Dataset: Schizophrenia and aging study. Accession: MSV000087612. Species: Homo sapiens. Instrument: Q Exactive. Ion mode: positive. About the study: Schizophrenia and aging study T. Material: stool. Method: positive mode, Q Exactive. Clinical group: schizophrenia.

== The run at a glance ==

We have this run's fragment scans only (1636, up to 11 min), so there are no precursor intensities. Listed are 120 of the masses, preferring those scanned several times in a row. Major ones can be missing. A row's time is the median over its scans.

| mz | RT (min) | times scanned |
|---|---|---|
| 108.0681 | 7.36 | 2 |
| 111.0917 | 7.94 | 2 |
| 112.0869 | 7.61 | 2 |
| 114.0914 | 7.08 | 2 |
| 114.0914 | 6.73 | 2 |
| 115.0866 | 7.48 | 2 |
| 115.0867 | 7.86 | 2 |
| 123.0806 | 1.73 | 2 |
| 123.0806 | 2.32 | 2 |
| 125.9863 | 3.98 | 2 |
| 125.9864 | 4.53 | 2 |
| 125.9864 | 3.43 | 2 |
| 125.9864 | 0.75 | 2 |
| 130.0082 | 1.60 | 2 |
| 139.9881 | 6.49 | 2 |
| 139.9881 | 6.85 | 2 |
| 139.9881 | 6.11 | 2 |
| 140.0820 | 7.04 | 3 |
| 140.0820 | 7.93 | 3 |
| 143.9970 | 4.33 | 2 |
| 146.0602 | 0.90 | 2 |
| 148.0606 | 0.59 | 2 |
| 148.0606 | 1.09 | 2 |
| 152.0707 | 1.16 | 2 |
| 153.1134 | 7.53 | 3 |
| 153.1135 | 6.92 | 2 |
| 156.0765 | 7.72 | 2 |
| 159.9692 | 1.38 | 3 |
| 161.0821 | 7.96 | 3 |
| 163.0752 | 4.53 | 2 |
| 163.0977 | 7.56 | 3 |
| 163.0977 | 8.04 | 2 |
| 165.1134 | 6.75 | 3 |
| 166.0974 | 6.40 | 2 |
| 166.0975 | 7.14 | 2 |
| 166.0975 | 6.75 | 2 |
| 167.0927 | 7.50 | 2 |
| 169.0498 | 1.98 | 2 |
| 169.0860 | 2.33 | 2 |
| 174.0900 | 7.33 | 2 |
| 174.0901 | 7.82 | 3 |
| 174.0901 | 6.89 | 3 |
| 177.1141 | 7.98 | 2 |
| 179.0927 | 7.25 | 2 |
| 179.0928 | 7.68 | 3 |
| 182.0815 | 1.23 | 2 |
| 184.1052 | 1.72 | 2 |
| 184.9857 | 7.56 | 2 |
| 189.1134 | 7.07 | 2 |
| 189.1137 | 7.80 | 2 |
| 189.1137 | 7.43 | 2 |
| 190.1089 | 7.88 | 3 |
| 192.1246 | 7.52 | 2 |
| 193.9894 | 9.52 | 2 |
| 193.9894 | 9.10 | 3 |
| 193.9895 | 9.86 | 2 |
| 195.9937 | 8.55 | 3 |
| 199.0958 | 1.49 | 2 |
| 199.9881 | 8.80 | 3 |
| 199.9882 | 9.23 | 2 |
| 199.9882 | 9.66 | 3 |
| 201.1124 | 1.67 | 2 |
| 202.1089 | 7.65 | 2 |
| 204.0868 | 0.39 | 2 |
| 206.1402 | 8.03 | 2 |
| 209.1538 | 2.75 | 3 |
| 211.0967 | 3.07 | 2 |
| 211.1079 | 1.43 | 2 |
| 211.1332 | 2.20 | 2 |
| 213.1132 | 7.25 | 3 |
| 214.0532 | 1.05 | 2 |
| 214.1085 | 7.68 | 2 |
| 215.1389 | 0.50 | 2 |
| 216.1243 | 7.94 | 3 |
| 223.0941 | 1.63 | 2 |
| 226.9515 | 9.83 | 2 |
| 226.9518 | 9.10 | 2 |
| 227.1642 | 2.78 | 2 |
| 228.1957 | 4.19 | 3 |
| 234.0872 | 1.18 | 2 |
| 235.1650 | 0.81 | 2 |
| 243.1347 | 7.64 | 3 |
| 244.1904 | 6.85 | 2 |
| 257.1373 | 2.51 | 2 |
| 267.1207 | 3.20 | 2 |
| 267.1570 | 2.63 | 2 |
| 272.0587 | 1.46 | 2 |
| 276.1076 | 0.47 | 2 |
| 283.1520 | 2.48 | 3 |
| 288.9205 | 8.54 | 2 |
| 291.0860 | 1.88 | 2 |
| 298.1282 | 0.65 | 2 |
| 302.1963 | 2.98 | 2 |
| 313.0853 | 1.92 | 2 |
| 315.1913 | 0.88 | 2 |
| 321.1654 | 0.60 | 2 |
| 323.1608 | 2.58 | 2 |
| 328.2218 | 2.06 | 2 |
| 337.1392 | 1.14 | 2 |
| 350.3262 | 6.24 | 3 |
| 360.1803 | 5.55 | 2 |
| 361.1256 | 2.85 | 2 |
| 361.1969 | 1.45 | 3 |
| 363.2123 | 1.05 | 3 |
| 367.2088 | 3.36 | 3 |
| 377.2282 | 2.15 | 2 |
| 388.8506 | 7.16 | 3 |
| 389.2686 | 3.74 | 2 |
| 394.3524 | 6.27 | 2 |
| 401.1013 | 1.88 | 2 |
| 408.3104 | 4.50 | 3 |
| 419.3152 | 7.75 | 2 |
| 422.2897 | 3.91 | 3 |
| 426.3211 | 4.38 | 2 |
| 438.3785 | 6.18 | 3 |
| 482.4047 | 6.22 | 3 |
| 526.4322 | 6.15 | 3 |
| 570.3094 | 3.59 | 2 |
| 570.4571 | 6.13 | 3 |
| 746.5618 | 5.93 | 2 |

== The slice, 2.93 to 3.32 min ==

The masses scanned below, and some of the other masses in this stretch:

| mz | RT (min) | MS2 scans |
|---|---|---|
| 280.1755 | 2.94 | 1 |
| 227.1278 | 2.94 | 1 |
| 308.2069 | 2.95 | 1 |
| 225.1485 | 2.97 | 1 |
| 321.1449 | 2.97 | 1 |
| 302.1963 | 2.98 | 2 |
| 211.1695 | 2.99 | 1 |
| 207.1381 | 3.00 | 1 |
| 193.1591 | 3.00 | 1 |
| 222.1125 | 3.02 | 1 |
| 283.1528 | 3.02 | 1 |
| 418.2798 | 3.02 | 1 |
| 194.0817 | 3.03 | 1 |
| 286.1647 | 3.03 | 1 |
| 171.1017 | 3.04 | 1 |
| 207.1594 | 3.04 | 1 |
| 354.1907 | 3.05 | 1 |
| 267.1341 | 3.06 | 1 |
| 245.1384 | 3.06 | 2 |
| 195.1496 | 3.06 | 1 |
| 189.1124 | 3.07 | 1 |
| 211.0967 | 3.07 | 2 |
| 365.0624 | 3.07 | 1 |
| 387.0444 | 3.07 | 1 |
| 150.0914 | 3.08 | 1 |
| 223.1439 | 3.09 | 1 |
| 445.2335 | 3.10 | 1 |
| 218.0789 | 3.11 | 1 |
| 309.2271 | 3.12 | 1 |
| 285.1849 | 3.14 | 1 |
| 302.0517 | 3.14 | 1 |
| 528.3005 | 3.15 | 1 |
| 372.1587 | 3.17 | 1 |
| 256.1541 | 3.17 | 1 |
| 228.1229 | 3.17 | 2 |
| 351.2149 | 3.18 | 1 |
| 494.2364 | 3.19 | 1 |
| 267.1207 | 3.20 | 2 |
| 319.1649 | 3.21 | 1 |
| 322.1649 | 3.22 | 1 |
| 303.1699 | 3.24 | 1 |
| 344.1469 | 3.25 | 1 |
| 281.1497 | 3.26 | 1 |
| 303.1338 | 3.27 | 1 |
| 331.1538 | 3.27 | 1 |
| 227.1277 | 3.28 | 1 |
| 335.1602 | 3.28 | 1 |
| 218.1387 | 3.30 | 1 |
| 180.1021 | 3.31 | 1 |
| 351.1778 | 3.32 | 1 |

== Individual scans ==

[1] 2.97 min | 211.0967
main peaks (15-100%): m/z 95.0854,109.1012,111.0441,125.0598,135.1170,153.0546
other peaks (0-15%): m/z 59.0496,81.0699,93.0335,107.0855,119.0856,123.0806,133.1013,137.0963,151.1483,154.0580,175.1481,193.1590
Ion C11H15O4+, likely [M+H]+ of C11H14O4; structure open. Estimated probability 1.00.
Ranked candidates for C11H14O4 [M+H]+:
0.41 2-Methoxy-4-(4-methyl-1,3-dioxolan-2-yl)phenol, COc1cc(C2OCC(C)O2)ccc1O
0.04 3-methoxy-4-(1-methoxyethoxy)benzaldehyde, COc1cc(C=O)ccc1OC(C)OC
0.03 4-(2-hydroxypropoxy)-3-methoxybenzaldehyde, COc1cc(C=O)ccc1OCC(C)O
0.52 something else
Assigned peaks:
59.0496 C3H7O+
81.0699 C6H9+
93.0335 C6H5O+
95.0854 C7H11+
107.0855 C8H11+
109.1012 C8H13+
111.0441 C6H7O2+
119.0856 C9H11+ loss of C2H4O4
123.0806 C8H11O+ loss of C3H4O3
125.0598 C7H9O2+ loss of C4H6O2
133.1013 C10H13+ loss of CH2O4
137.0963 C9H13O+ loss of C2H2O3
153.0546 C8H9O3+ loss of C3H6O

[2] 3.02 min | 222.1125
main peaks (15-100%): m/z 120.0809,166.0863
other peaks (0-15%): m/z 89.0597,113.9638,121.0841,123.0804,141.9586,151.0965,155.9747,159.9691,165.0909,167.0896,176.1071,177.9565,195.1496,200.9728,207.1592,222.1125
[M+H]+ of C12H15NO3; best candidate, uncertain: 3-phenyl-2-(propanoylamino)propanoic acid, CCC(=O)NC(Cc1ccccc1)C(=O)O. Estimated probability 0.65.
Ranked candidates for C12H15NO3 [M+H]+:
0.65 3-phenyl-2-(propanoylamino)propanoic acid, CCC(=O)NC(Cc1ccccc1)C(=O)O
0.35 something else
Assigned peaks:
120.0809 C8H10N+
123.0804 C8H11O+ loss of C4H5NO2
165.0909 C10H13O2+ loss of C2H3NO
166.0863 C9H12NO2+ loss of C3H4O
176.1071 C11H14NO+ loss of CH2O2
222.1125 C12H16NO3+ (precursor)

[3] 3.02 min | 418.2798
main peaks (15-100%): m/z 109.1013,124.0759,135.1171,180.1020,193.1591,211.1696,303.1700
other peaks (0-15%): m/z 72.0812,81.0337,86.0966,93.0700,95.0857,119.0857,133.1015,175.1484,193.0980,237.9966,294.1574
Ion formula C21H40NO7+; adduct and structure open. Estimated probability 0.93.
Assigned peaks:
81.0337 C5H5O+
93.0700 C7H9+
95.0857 C7H11+
109.1013 C8H13+
119.0857 C9H11+
133.1015 C10H13+
135.1171 C10H15+
175.1484 C13H19+
180.1020 C10H14NO2+
193.1591 C13H21O+
211.1696 C13H23O2+

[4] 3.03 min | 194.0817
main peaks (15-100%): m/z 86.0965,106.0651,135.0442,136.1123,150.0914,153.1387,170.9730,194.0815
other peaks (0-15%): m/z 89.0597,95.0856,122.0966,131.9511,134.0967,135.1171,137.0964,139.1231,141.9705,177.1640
Best ion formula, uncertain: C10H12NO3+. Possibly formed in the source.

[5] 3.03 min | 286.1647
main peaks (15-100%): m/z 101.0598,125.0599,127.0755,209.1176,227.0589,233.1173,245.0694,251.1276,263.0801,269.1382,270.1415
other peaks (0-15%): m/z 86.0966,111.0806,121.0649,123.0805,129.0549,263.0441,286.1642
Ion formula C14H24NO5+; adduct and structure open. Estimated probability 0.97.
Assigned peaks:
101.0598 C5H9O2+
111.0806 C7H11O+
121.0649 C8H9O+
123.0805 C8H11O+
125.0599 C7H9O2+
127.0755 C7H11O2+
129.0549 C6H9O3+
209.1176 C12H17O3+ loss of C2H7NO2
233.1173 C14H17O3+ loss of 2 H2O + NH3
251.1276 C14H19O4+ loss of H2O + NH3
269.1382 C14H21O5+ loss of NH3
286.1642 C14H24NO5+ (precursor)

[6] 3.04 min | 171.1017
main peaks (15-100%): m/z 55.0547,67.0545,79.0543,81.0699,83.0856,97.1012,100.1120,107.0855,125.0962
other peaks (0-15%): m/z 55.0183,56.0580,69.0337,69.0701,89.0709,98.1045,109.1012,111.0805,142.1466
Ion C9H15O3+, likely [M+H]+ of C9H14O3; structure open. Estimated probability 0.76.
Assigned peaks:
55.0183 C3H3O+
55.0547 C4H7+
67.0545 C5H7+
69.0337 C4H5O+
69.0701 C5H9+
79.0543 C6H7+ loss of C3H8O3
81.0699 C6H9+ loss of C3H6O3
83.0856 C6H11+ loss of C3H4O3
97.1012 C7H13+ loss of C2H2O3
107.0855 C8H11+ loss of CH2O2 + H2O
109.1012 C8H13+ loss of CH2O3
111.0805 C7H11O+ loss of C2H4O2
125.0962 C8H13O+ loss of CH2O2

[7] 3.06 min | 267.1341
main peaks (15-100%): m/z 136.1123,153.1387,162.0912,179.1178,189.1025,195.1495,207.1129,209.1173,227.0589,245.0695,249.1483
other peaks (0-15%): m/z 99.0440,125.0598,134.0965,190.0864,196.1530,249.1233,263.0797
Ion C13H19N2O4+, likely [M+H]+ of C13H18N2O4; structure open. Estimated probability 0.93.
Ranked candidates for C13H18N2O4 [M+H]+:
0.13 CC(=O)NCCCCCn1c(C=O)ccc1C(=O)O (in silico)
0.04 CC(=O)NCCCCC1=C(C(=O)O)N2C(=O)CC2C1
0.03 CC(=O)NCCCCCn1cccc1C(=O)C(=O)O (in silico)
0.80 something else
Assigned peaks:
99.0440 C5H7O2+
125.0598 C7H9O2+
134.0965 C9H12N+
136.1123 C9H14N+
153.1387 C9H17N2+
162.0912 C10H12NO+
179.1178 C10H15N2O+ loss of C3H4O3
189.1025 C11H13N2O+ loss of C2H6O3
190.0864 C11H12NO2+ loss of C2H7NO2
195.1495 C11H19N2O+ loss of C2O3
207.1129 C11H15N2O2+ loss of C2H4O2
209.1173 C12H17O3+ loss of CH2N2O
249.1233 C13H17N2O3+ loss of H2O

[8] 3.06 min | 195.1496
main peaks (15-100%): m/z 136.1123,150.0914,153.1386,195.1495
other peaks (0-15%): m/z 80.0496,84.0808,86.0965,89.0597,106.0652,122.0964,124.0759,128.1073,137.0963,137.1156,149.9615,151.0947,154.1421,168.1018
Best ion formula, uncertain: C11H19N2O+. Estimated probability 0.68.
Assigned peaks:
80.0496 C5H6N+
86.0965 C5H12N+
106.0652 C7H8N+ loss of C4H11NO
122.0964 C8H12N+ loss of C3H7NO
124.0759 C7H10NO+ loss of C4H9N
128.1073 C7H14NO+ loss of C4H5N
136.1123 C9H14N+ loss of C2H5NO
150.0914 C9H12NO+ loss of C2H7N
153.1386 C9H17N2+ loss of C2H2O
195.1495 C11H19N2O+ (precursor)

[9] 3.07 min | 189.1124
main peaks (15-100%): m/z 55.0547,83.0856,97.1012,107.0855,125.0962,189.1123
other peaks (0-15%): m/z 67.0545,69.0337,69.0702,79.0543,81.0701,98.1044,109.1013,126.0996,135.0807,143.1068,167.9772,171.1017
C9H16O4, seen as [M+H]+. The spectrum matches Azelaic acid, O=C(O)CCCCCCCC(=O)O (MSI level 2).
Assigned peaks:
55.0547 C4H7+
67.0545 C5H7+
69.0337 C4H5O+
69.0702 C5H9+
79.0543 C6H7+
81.0701 C6H9+
83.0856 C6H11+
97.1012 C7H13+ loss of C2H4O4
107.0855 C8H11+
109.1013 C8H13+ loss of CH4O4
125.0962 C8H13O+ loss of CH2O2 + H2O
135.0807 C9H11O+ loss of 3 H2O
143.1068 C8H15O2+ loss of CH2O2
171.1017 C9H15O3+ loss of H2O
189.1123 C9H17O4+ (precursor)

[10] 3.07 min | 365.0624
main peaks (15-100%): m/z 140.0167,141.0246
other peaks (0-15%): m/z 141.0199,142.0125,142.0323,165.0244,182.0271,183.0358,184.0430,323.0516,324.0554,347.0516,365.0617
Ion C16H17N2O4S2+, likely [M+H]+ of C16H16N2O4S2; structure open. Estimated probability 0.94. Likely class: Benzene and substituted derivatives.
Assigned peaks:
140.0167 C6H6NOS+
141.0246 C6H7NOS+•
182.0271 C8H8NO2S+
184.0430 C8H10NO2S+
323.0516 C14H15N2O3S2+ loss of C2H2O
347.0516 C16H15N2O3S2+ loss of H2O
365.0617 C16H17N2O4S2+ (precursor)

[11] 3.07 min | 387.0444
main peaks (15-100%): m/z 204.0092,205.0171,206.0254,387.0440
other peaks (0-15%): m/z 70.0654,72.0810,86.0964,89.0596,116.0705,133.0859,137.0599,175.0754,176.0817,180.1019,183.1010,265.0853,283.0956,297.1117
Appears at about the same time as scan 10, and the two masses fit one molecule, C16H16N2O4S2, as [M+H]+ there and [M+Na]+ here. So this ion is probably C16H16N2NaO4S2+.
Assigned peaks:
70.0654 C4H8N+
72.0810 C4H10N+
116.0705 C5H10NO2+
137.0599 C8H9O2+
175.0754 C11H11O2+
180.1019 C10H14NO2+
204.0092 C8H7NNaO2S+
205.0171 C8H8NNaO2S+•
206.0254 C8H9NNaO2S+
387.0440 C16H16N2NaO4S2+ (precursor)

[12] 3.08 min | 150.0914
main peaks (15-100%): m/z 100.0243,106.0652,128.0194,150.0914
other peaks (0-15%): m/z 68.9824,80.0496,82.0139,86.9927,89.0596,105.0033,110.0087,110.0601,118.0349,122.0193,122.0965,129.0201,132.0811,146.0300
Best ion formula, uncertain: C9H12NO+. This ion alone may not settle the call.

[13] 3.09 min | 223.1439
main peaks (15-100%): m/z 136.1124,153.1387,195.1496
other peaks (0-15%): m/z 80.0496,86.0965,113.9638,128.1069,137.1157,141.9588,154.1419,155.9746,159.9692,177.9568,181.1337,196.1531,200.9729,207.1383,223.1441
Best ion formula, uncertain: C12H19N2O2+. Estimated probability 0.75.
Assigned peaks:
80.0496 C5H6N+
86.0965 C5H12N+
128.1069 C7H14NO+ loss of C5H5NO
136.1124 C9H14N+ loss of C3H5NO2
153.1387 C9H17N2+ loss of C3H2O2
181.1337 C10H17N2O+ loss of C2H2O
195.1496 C11H19N2O+ loss of CO
223.1441 C12H19N2O2+ (precursor)

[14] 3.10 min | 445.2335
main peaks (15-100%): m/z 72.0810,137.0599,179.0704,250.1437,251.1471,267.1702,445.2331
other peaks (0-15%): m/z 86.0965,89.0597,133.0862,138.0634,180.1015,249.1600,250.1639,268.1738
[M+H]+ of C24H32N2O6; best candidate, uncertain: JBIR-94, COc1cc(CCC(=O)NCCCCNC(=O)CCc2ccc(O)c(OC)c2)ccc1O. Estimated probability 0.69.
Ranked candidates for C24H32N2O6 [M+H]+:
0.69 JBIR-94, COc1cc(CCC(=O)NCCCCNC(=O)CCc2ccc(O)c(OC)c2)ccc1O
0.31 something else
Assigned peaks:
72.0810 C4H10N+
137.0599 C8H9O2+
179.0704 C10H11O3+
249.1600 C14H21N2O2+
250.1437 C14H20NO3+
267.1702 C14H23N2O3+
445.2331 C24H33N2O6+ (precursor)

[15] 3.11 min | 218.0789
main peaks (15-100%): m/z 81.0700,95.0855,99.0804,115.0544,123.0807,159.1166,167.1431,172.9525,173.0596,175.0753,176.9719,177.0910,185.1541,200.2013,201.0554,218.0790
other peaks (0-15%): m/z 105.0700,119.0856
Best ion formula, uncertain: C10H13NNaO3+. This ion alone may not settle the call.

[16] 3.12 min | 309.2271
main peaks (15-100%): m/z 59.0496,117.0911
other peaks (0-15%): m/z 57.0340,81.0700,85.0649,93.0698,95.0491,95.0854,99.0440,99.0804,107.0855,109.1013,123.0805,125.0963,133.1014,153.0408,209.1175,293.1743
Ion C15H33O6+, likely [M+H]+ of C15H32O6; structure open. Estimated probability 0.93. Likely class: Organooxygen compounds.
Assigned peaks:
57.0340 C3H5O+
59.0496 C3H7O+
81.0700 C6H9+
85.0649 C5H9O+
93.0698 C7H9+
95.0491 C6H7O+
117.0911 C6H13O2+
123.0805 C8H11O+

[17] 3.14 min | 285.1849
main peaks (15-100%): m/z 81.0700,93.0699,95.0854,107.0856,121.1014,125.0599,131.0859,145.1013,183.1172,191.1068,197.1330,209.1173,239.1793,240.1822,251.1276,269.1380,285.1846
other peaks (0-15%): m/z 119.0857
Level 4: C19H25O2+.
Assigned peaks:
81.0700 C6H9+
93.0699 C7H9+
95.0854 C7H11+
107.0856 C8H11+
119.0857 C9H11+
121.1014 C9H13+
125.0599 C7H9O2+
131.0859 C10H11+
145.1013 C11H13+
183.1172 C14H15+
191.1068 C12H15O2+ loss of C7H10
197.1330 C15H17+ loss of C4H8O2
239.1793 C18H23+ loss of CH2O2
285.1846 C19H25O2+ (precursor)

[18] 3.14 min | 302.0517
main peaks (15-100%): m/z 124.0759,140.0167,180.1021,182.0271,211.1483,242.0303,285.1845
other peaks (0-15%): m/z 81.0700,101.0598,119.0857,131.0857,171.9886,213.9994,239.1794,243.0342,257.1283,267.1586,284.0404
Neutral losses: H2O to 284.0404, C2H4O2 to 242.0303. Ranked ion formulas (unconfirmed): C12H16NO4S2+ 0.70. The first would be C12H15NO4S2 as [M+H]+. Under C12H16NO4S2+: fragments: 284.0404 C12H14NO3S2+, 242.0303 C10H12NO2S2+, 213.9994 C8H8NO2S2+, 182.0271 C8H8NO2S+, 180.1021 C10H14NO2+, 171.9886 C6H6NOS2+, 140.0167 C6H6NOS+, 131.0857 C10H11+, 124.0759 C7H10NO+, 119.0857 C9H11+, 101.0598 C5H9O2+, 81.0700 C6H9+. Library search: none.

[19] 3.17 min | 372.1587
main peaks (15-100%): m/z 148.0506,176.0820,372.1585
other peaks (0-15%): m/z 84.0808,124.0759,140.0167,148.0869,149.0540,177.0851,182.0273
Best structure, with high confidence: Trazodone, O=c1n(CCCN2CCN(c3cccc(Cl)c3)CC2)nc2ccccn12 (C19H22ClN5O, [M+H]+). Estimated probability 0.98.
Ranked candidates for C19H22ClN5O [M+H]+:
0.98 Trazodone, O=c1n(CCCN2CCN(c3cccc(Cl)c3)CC2)nc2ccccn12
0.02 something else
Assigned peaks:
148.0506 C7H6N3O+ (piece *Cn1nc2ccccn2c1=O)
148.0869 C8H10N3+
176.0820 C9H10N3O+ (piece *CCCn1nc2ccccn2c1=O)
372.1585 C19H23ClN5O+ (precursor)

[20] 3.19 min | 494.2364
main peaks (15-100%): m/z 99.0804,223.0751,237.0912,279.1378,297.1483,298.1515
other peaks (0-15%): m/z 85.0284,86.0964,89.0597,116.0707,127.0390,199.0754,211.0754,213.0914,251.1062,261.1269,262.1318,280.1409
Ion C25H36NO9+, likely [M+NH4]+ of C25H32O9; structure open. Estimated probability 0.97.
Assigned peaks:
85.0284 C4H5O2+
89.0597 C4H9O2+
99.0804 C6H11O+
199.0754 C13H11O2+
211.0754 C14H11O2+
213.0914 C14H13O2+
223.0751 C15H11O2+
237.0912 C16H13O2+
251.1062 C17H15O2+
261.1269 C19H17O+
297.1483 C19H21O3+

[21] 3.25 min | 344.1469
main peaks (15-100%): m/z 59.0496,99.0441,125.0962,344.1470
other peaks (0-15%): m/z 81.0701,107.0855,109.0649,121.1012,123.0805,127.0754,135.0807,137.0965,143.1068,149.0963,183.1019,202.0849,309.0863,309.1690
Best ion formula, uncertain: C17H23NNaO5+. This ion alone may not settle the call. Estimated probability 0.71.
Assigned peaks:
59.0496 C3H7O+
81.0701 C6H9+
99.0441 C5H7O2+
107.0855 C8H11+
109.0649 C7H9O+
121.1012 C9H13+
123.0805 C8H11O+
125.0962 C8H13O+
127.0754 C7H11O2+
135.0807 C9H11O+
137.0965 C9H13O+
143.1068 C8H15O2+
149.0963 C10H13O+
183.1019 C10H15O3+
344.1470 C17H23NNaO5+ (precursor)

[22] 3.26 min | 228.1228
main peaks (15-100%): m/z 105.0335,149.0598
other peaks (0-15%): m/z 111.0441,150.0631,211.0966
Ion formula C11H18NO4+; adduct and structure open. Estimated probability 1.00. Likely class: Benzene and substituted derivatives.
Assigned peaks:
105.0335 C7H5O+
149.0598 C9H9O2+

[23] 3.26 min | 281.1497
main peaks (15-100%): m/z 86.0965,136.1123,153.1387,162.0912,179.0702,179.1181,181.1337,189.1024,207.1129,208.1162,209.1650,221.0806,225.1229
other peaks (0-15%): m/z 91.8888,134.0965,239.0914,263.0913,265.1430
Best ion formula, uncertain: C14H21N2O4+. Estimated probability 0.72.
Assigned peaks:
86.0965 C5H12N+
134.0965 C9H12N+
136.1123 C9H14N+
153.1387 C9H17N2+
162.0912 C10H12NO+
179.0702 C10H11O3+
179.1181 C10H15N2O+
181.1337 C10H17N2O+
189.1024 C11H13N2O+ loss of C3H8O3
207.1129 C11H15N2O2+ loss of C3H6O2
209.1650 C12H21N2O+ loss of C2O3
221.0806 C12H13O4+ loss of C2H8N2
225.1229 C11H17N2O3+ loss of C3H4O

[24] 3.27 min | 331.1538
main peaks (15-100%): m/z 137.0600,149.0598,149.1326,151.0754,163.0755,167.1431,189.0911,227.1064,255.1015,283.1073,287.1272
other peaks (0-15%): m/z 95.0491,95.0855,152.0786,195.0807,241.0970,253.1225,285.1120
Ion formula C19H23O5+; adduct and structure open. Estimated probability 1.00.
Assigned peaks:
95.0491 C6H7O+
95.0855 C7H11+
137.0600 C8H9O2+
149.0598 C9H9O2+
149.1326 C11H17+
151.0754 C9H11O2+
163.0755 C10H11O2+
167.1431 C11H19O+
189.0911 C12H13O2+
195.0807 C14H11O+
227.1064 C15H15O2+
253.1225 C17H17O2+ loss of C2H6O3
255.1015 C16H15O3+ loss of C3H8O2
285.1120 C17H17O4+ loss of C2H6O
287.1272 C17H19O4+ loss of C2H4O

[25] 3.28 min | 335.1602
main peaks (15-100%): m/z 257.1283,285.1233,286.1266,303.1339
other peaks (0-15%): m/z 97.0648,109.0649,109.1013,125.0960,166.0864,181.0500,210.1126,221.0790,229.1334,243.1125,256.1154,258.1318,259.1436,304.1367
Ion C17H23N2O5+, likely [M+H]+ of C17H22N2O5; structure open. Estimated probability 0.96.
Assigned peaks:
97.0648 C6H9O+
109.0649 C7H9O+
109.1013 C8H13+
125.0960 C8H13O+
166.0864 C9H12NO2+
181.0500 C9H9O4+
210.1126 C11H16NO3+
229.1334 C14H17N2O+
243.1125 C14H15N2O2+ loss of C3H8O3
257.1283 C15H17N2O2+ loss of C2H6O3
259.1436 C15H19N2O2+ loss of C2H4O3
285.1233 C16H17N2O3+
303.1339 C16H19N2O4+ loss of CH4O

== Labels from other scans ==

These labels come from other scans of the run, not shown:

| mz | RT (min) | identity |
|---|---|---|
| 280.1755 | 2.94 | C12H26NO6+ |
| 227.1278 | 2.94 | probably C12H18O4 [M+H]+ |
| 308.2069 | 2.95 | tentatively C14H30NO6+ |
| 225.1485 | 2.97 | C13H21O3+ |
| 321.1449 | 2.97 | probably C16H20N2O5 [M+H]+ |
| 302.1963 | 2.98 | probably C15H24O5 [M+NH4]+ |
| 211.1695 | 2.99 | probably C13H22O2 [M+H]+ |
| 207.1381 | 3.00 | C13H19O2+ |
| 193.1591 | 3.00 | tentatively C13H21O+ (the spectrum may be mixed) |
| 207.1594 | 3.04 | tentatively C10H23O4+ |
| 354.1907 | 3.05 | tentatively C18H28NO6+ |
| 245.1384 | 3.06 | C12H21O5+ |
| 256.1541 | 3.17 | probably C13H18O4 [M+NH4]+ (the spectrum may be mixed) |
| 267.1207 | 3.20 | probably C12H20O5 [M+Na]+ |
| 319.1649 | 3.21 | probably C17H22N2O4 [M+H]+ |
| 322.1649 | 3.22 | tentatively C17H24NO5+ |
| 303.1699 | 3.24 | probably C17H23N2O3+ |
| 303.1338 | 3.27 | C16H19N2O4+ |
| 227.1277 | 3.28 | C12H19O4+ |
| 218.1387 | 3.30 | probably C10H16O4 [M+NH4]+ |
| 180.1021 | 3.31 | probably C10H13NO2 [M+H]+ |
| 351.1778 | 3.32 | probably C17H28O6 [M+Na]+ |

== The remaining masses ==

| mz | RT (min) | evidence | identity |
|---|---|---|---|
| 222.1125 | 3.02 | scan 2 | tentatively 3-phenyl-2-(propanoylamino)propanoic acid, C12H15NO3 [M+H]+ |
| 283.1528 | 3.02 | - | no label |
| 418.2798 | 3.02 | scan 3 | C21H40NO7+ |
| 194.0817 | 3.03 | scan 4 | tentatively C10H12NO3+ |
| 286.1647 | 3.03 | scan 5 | C14H24NO5+ |
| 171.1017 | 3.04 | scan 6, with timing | probably [M+H-H2O]+ of the molecule that gives 189.1124 (putatively Azelaic acid) |
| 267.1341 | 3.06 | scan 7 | probably C13H18N2O4 [M+H]+ |
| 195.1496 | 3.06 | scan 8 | tentatively C11H19N2O+ |
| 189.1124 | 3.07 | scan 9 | putatively Azelaic acid, C9H16O4 [M+H]+ |
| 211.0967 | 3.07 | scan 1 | probably C11H14O4 [M+H]+ |
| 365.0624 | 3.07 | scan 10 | probably C16H16N2O4S2 [M+H]+ |
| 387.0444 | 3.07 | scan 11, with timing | probably [M+Na]+ of the molecule that gives 365.0624 (C16H16N2O4S2) |
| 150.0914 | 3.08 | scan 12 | tentatively C9H12NO+ |
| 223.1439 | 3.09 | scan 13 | tentatively C12H19N2O2+ |
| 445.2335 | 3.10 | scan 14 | tentatively JBIR-94, C24H32N2O6 [M+H]+ |
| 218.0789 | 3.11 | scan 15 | tentatively C10H13NNaO3+ |
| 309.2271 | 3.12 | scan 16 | probably C15H32O6 [M+H]+ |
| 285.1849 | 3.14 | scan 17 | C19H25O2+ |
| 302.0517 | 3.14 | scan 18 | no label |
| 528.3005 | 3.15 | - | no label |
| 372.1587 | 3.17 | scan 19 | Trazodone, C19H22ClN5O [M+H]+ |
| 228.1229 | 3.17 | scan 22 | C11H18NO4+ |
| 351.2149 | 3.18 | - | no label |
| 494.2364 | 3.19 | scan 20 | probably C25H32O9 [M+NH4]+ |
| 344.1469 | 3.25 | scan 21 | tentatively C17H23NNaO5+ |
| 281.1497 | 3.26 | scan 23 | tentatively C14H21N2O4+ |
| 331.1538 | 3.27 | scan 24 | C19H23O5+ |
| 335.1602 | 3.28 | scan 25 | probably C17H22N2O5 [M+H]+ |

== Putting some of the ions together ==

- At 3.07 min, 2 masses probably come from one molecule, putatively Azelaic acid (C9H16O4): 189.1124 [M+H]+ and 171.1017 [M+H-H2O]+.
- At 3.07 min, 2 masses probably come from one molecule, C16H16N2O4S2: 365.0624 [M+H]+ and 387.0444 [M+Na]+.